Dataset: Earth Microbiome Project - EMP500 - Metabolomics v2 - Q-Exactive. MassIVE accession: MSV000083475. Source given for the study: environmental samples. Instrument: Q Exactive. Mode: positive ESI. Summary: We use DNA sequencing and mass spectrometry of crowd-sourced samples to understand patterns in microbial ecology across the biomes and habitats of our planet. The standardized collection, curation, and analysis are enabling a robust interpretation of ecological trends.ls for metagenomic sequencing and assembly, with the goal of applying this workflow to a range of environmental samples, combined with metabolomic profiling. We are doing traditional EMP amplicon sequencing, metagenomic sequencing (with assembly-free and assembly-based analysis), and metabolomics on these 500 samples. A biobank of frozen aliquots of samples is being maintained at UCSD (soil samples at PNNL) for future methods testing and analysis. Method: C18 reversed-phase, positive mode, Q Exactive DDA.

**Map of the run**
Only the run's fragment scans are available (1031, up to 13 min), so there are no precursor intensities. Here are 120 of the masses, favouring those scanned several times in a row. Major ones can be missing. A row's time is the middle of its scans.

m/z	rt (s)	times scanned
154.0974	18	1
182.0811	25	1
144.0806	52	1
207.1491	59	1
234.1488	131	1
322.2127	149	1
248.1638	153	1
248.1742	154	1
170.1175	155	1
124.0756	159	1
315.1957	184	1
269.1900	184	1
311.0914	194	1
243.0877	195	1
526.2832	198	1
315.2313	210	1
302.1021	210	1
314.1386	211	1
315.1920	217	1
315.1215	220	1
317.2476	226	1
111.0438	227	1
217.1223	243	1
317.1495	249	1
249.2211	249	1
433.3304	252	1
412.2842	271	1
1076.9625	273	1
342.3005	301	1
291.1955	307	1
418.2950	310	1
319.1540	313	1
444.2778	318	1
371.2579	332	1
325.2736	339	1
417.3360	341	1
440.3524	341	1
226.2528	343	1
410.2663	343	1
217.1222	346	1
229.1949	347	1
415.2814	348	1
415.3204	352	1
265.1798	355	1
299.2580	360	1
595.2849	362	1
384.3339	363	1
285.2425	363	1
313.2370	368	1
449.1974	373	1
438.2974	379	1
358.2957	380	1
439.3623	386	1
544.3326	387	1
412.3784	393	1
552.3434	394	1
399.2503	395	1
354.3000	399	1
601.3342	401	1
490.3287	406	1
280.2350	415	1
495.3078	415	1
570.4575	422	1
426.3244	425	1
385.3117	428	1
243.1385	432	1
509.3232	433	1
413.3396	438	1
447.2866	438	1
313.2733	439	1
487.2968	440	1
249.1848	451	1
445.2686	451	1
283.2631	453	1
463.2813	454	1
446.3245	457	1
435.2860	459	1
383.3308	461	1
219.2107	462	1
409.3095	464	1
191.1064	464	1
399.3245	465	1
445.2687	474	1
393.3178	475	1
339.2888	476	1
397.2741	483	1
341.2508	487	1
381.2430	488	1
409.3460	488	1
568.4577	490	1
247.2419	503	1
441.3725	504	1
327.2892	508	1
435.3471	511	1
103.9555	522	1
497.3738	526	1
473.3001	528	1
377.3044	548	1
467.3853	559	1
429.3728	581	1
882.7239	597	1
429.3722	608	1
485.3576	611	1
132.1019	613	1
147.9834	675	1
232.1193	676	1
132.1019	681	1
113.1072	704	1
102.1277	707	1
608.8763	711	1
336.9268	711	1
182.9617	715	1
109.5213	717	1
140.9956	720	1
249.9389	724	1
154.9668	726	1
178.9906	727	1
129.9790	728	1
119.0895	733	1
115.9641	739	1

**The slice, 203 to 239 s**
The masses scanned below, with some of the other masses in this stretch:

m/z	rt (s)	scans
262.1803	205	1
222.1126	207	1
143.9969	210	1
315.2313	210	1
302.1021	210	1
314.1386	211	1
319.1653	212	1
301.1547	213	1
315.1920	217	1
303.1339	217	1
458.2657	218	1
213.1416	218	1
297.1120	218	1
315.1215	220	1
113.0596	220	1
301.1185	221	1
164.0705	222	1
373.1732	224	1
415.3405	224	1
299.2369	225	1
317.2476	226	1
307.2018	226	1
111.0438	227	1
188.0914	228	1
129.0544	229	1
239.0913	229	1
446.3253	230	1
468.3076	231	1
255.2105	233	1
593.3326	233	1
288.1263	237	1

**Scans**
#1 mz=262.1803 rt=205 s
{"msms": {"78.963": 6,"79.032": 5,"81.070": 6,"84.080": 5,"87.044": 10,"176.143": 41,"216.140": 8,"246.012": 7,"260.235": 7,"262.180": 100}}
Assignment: Assigned product ions: 176.143 C12H18N+, 87.044 C4H7O2+, 84.080 C5H10N+, 81.070 C6H9+. C16H24NO2+; most likely C16H23NO2 as [M+H]+. No structure assigned. Estimated probability 0.95.
Chance of each structure for C16H23NO2 [M+H]+: Betaprodine, CCC(=O)OC1(c2ccccc2)CCN(C)CC1C 0.15 | CCN(CCCC(=O)O)c1cccc2c1CCCC2 0.04 | something else 0.81

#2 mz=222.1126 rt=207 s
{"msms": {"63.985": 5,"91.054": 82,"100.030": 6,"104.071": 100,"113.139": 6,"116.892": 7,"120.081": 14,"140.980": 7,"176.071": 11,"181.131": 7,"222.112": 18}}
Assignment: Neutral losses: C2H6O to 176.071. Fragments: 176.071 C10H10NO2+, 120.081 C8H10N+, 104.071 C4H10NO2+, 91.054 C7H7+. Likely ethyl 2-[(2-phenylacetyl)amino]acetate, CCOC(=O)CNC(=O)Cc1ccccc1 (C12H15NO3, [M+H]+). Estimated probability 0.71.
Chance of each structure for C12H15NO3 [M+H]+: ethyl 2-[(2-phenylacetyl)amino]acetate, CCOC(=O)CNC(=O)Cc1ccccc1 0.71 | something else 0.29

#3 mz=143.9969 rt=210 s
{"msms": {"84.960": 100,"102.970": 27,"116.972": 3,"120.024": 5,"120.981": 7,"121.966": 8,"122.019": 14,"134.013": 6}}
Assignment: Likely inorganic or metal-containing ion. Estimated probability 0.80.

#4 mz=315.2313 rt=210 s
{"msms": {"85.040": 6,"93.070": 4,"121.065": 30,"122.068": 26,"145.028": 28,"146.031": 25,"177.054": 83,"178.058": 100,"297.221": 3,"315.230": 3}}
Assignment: Ion formula C21H31O2+; adduct and structure open. A better scan would help confirm this. Much of the strong signal is not assigned to this ion.

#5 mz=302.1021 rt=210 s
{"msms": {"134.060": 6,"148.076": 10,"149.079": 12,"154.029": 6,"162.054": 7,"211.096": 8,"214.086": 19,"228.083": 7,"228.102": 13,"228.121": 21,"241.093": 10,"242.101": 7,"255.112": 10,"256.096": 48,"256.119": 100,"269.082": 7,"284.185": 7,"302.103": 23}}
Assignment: Neutral losses: CH2O2 to 256.096, C2H2O3 to 228.102. Peaks explained: 256.096 C15H14NO3+, 228.102 C14H14NO2+, 214.086 C13H12NO2+, 162.054 C9H8NO2+, 148.076 C9H10NO+, 134.060 C8H8NO+. Ion formula probably C16H16NO5+. Much of the strong signal is not assigned to this ion.

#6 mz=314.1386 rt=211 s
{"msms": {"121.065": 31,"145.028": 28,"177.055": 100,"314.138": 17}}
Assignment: Diagnostic: 177.055 feruloyl acylium. [M+H]+ of feruloyltyramine (C18H19NO4); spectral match. COc1cc(C=CC(=O)NCCc2ccc(O)cc2)ccc1O

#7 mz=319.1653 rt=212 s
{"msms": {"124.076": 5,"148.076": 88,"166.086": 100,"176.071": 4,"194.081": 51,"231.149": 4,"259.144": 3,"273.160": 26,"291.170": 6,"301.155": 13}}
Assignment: Peaks explained: 301.155 C17H21N2O3+, 291.170 C16H23N2O3+, 273.160 C16H21N2O2+, 194.081 C10H12NO3+, 166.086 C9H12NO2+, 148.076 C9H10NO+. C17H23N2O4+; most likely C17H22N2O4 as [M+H]+. No structure assigned. Estimated probability 0.95.

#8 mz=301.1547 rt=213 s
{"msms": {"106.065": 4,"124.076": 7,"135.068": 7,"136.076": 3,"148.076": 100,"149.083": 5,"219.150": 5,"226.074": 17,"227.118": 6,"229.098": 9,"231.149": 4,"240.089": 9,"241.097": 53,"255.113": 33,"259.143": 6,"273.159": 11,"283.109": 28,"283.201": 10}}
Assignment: Neutral losses: CO to 273.159, C2H6O to 255.113. Assigned product ions: 273.159 C16H21N2O2+, 255.113 C15H15N2O2+, 241.097 C14H13N2O2+, 148.076 C9H10NO+. Ion formula probably C17H21N2O3+. Estimated probability 0.66.

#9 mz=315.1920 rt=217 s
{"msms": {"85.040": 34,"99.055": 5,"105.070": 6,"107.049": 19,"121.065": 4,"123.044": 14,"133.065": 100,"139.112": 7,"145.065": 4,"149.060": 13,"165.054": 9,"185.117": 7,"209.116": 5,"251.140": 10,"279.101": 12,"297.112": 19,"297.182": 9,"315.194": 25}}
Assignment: Ion formula probably C18H28NaO3+. This ion alone may not settle the call. Estimated probability 0.60.

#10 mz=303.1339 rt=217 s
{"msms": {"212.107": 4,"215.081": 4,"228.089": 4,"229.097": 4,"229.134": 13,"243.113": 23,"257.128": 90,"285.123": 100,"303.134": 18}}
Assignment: Assigned product ions: 285.123 C16H17N2O3+, 257.128 C15H17N2O2+, 243.113 C14H15N2O2+. C16H19N2O4+; most likely C16H18N2O4 as [M+H]+. No structure assigned. Estimated probability 0.97.
Chance of each structure for C16H18N2O4 [M+H]+: C=CC1=C(C)C(=CC2=C(C)C(CCC(=O)O)C(=O)N2)NC1=O 0.38 | C=CC1=C(C)C(=O)NC1=CC1=C(C)C(CCC(=O)O)C(=O)N1 0.35 | something else 0.27

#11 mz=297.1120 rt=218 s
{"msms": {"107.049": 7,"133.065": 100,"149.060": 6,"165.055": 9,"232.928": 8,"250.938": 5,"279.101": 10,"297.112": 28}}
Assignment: Assigned product ions: 279.101 C18H15O3+, 133.065 C9H9O+. Ion formula C18H17O4+; adduct and structure open. Estimated probability 1.00.

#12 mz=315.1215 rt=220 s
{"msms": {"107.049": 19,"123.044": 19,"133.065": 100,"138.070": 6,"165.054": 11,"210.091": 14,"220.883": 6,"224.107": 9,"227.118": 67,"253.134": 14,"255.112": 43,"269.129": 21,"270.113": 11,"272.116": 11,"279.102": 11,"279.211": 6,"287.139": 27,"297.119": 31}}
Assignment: Neutral losses: HNCO to 272.116. Small ions: 123.044 C7H7O2+, 107.049 C7H7O+.

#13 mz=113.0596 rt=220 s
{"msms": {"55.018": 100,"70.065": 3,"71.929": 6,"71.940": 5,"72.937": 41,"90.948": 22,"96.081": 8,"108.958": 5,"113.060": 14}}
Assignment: Ion formula C6H9O2+; adduct and structure open. A better scan would help confirm this. Estimated probability 0.97.
Chance of each structure for C6H10O3 [M+H-H2O]+: 2-hydroxypropyl prop-2-enoate, C=CC(=O)OCC(C)O 0.08 | 3-hydroxypropyl prop-2-enoate, C=CC(=O)OCCCO 0.03 | something else 0.89

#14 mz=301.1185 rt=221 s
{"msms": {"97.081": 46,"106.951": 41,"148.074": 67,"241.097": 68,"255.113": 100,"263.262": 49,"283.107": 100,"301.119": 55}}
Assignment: Neutral losses: CH2O2 to 255.113, C2H4O2 to 241.097. Peaks explained: 255.113 C15H15N2O2+, 241.097 C14H13N2O2+. Ion formula C16H17N2O4+; adduct and structure open.

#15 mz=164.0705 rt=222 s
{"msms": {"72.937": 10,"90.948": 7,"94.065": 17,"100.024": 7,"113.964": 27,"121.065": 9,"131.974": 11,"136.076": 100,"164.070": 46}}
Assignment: Fragment formulas: 136.076 C8H10NO+, 121.065 C8H9O+, 94.065 C6H8N+. Ion formula C9H10NO2+; adduct and structure open. Estimated probability 0.98.
Chance of each structure for C9H11NO3 [M+H-H2O]+: Tyrosine, NC(Cc1ccc(O)cc1)C(=O)O 0.15 | 2-(2-imino-6-oxocyclohexylidene)propanoic acid, CC(C(=O)O)=C1C(=N)CCCC1=O 0.05 | CC(=O)c1c(CO)cnc(C)c1O 0.04 | 3-Hydroxyphenylalanine, NC(Cc1cccc(O)c1)C(=O)O 0.03 | something else 0.73

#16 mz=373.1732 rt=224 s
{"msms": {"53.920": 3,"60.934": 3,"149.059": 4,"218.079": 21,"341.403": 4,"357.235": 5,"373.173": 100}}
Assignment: Assigned ions: 218.079 C10H13NNaO3+, 149.059 C9H9O2+. Ion formula probably C18H26N2NaO5+. Estimated probability 0.76.
Chance of each structure for C18H26N2O5 [M+Na]+: COC(=O)C(Cc1ccc(O)cc1)NC(=O)C(CC(C)C)NC(C)=O 0.07 | COc1ccc(CC(NC(=O)C(CC(C)C)NC(C)=O)C(=O)O)cc1 0.04 | Simplicilliumtide G, CCC(C)C(NC(C)=O)C(=O)N(C)C(Cc1ccc(O)cc1)C(=O)O 0.03 | something else 0.86

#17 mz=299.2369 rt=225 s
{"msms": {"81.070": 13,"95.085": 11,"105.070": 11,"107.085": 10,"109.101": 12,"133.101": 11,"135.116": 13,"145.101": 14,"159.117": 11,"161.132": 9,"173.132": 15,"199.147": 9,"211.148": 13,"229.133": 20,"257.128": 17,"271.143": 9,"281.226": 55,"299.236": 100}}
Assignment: Fragment formulas: 281.226 C21H29+, 211.148 C16H19+, 173.132 C13H17+, 145.101 C11H13+, 135.116 C10H15+, 81.070 C6H9+. Ion formula C21H31O+; adduct and structure open. Estimated probability 1.00.
Chance of each structure: 5beta-pregnan-3,20-dione, CC(=O)C1CCC2C3CCC4CC(=O)CCC4(C)C3CCC12C as [M+H-H2O]+ 0.43 | CC(=O)C1CCC2C3C=CC4=CCCCC4(C)C3CCC12C as [M+H]+ 0.11 | something else 0.46

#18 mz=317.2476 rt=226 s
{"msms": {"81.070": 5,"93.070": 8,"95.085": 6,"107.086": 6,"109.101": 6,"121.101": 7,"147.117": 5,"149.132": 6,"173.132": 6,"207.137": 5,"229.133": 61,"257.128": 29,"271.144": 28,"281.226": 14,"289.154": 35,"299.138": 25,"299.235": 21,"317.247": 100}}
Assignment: Neutral losses: 2 H2O to 281.226. Ion formula C21H33O2+; adduct and structure open. A better scan would help confirm this. Much of the strong signal is not assigned to this ion.

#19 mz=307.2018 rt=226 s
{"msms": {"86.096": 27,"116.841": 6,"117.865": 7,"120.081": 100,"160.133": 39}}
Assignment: Fragments: 160.133 C8H18NO2+, 120.081 C8H10N+. C17H27N2O3+; most likely C17H26N2O3 as [M+H]+. No structure assigned. Estimated probability 0.98.

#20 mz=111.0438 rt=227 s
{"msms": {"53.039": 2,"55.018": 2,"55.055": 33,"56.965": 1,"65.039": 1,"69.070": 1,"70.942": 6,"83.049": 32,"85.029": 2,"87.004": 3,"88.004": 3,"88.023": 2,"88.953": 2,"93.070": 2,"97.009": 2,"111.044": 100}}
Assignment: Fragment formulas: 83.049 C5H7O+, 55.055 C4H7+. Ion formula C6H7O2+; adduct and structure open. Estimated probability 1.00.

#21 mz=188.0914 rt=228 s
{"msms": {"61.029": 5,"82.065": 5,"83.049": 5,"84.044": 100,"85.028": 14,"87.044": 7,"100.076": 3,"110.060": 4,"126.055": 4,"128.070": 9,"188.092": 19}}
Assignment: Assigned product ions: 128.070 C6H10NO2+, 87.044 C4H7O2+, 85.028 C4H5O2+, 84.044 C4H6NO+. Ion formula C8H14NO4+; adduct and structure open. Estimated probability 1.00.

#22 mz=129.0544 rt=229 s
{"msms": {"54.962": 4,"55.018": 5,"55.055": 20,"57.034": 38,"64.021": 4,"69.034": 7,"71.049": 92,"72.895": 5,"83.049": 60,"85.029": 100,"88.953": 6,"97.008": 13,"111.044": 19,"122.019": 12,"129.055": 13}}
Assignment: Peaks explained: 85.029 C4H5O2+, 71.049 C4H7O+. Ion formula C6H9O3+; adduct and structure open. Estimated probability 1.00.

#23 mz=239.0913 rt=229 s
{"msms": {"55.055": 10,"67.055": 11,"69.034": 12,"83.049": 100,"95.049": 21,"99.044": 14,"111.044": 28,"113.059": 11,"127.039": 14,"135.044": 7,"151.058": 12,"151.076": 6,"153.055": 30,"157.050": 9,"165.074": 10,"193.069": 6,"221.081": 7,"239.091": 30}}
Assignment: Peaks explained: 153.055 C8H9O3+, 83.049 C5H7O+. Ion formula C12H15O5+; adduct and structure open. Estimated probability 0.96.

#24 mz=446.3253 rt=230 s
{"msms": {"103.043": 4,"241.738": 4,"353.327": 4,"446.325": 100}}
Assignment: Ion formula probably C27H44NO4+. A better scan would help confirm this.

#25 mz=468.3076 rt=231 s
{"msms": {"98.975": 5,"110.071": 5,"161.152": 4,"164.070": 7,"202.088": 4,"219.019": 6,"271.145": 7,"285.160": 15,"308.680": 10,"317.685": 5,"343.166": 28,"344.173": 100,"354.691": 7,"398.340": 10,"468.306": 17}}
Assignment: Ion formula C24H42N3O6+; adduct and structure open. A better scan would help confirm this. Much of the strong signal is not assigned to this ion.

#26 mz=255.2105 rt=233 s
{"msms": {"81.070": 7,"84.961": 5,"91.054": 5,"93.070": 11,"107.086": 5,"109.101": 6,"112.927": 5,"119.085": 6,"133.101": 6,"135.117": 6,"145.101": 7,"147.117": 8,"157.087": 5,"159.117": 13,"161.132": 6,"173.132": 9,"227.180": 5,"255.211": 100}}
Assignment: Peaks explained: 173.132 C13H17+, 159.117 C12H15+, 147.117 C11H15+, 145.101 C11H13+, 93.070 C7H9+, 81.070 C6H9+. Ion formula C19H27+; adduct and structure open. Estimated probability 1.00.

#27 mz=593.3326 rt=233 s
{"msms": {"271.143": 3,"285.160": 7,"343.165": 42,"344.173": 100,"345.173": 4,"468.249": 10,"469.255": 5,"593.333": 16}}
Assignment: Fragment formulas: 468.249 C26H34N3O5+, 343.165 C19H23N2O4+. C33H45N4O6+; most likely C33H44N4O6 as [M+H]+. No structure assigned. Estimated probability 0.74. Likely class: Tetrapyrroles and derivatives.
Chance of each structure for C33H44N4O6 [M+H]+: CCC1=C(C)C(Cc2[nH]c(C=C3N=C(CC4NC(=O)C(C)C4CC)C(C)=C3CCC(=O)O)c(CCC(=O)O)c2C)NC1=O (in silico) 0.16 | something else 0.84

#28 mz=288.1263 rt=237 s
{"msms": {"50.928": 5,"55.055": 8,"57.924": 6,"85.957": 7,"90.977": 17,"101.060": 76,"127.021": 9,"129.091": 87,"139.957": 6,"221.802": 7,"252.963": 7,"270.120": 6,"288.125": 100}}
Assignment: Formula candidates: C13H22NO4S+, score 0.83. If right, neutral C13H21NO4S, [M+H]+. Assuming C13H22NO4S+: assigned ions: 129.091 C7H13O2+, 101.060 C5H9O2+.

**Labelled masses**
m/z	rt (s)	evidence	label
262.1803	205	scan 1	probably C16H23NO2 [M+H]+
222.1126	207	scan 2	likely ethyl 2-[(2-phenylacetyl)amino]acetate, C12H15NO3 [M+H]+
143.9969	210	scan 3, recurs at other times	probably an inorganic or metal-containing ion (perhaps background, or a peak's tail)
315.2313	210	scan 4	probably C21H31O2+ (the spectrum may be mixed)
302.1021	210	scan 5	tentatively C16H16NO5+ (the spectrum may be mixed)
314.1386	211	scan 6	putatively feruloyltyramine, C18H19NO4 [M+H]+
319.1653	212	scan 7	probably C17H22N2O4 [M+H]+
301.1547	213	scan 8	tentatively C17H21N2O3+
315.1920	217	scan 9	tentatively C18H28NaO3+
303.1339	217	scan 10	probably C16H18N2O4 [M+H]+
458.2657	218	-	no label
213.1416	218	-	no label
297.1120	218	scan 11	C18H17O4+
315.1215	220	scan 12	no label
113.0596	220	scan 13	probably C6H9O2+
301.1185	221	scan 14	probably C16H17N2O4+
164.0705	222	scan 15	C9H10NO2+
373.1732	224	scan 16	tentatively C18H26N2NaO5+
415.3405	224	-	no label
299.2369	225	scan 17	C21H31O+
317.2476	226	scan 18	probably C21H33O2+ (the spectrum may be mixed)
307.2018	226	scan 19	probably C17H26N2O3 [M+H]+
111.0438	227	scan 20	C6H7O2+
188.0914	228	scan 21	C8H14NO4+
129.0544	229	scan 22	C6H9O3+
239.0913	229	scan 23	C12H15O5+
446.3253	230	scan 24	tentatively C27H44NO4+
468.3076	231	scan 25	probably C24H42N3O6+ (the spectrum may be mixed)
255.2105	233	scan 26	C19H27+
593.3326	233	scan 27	probably C33H44N4O6 [M+H]+
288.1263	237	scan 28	no label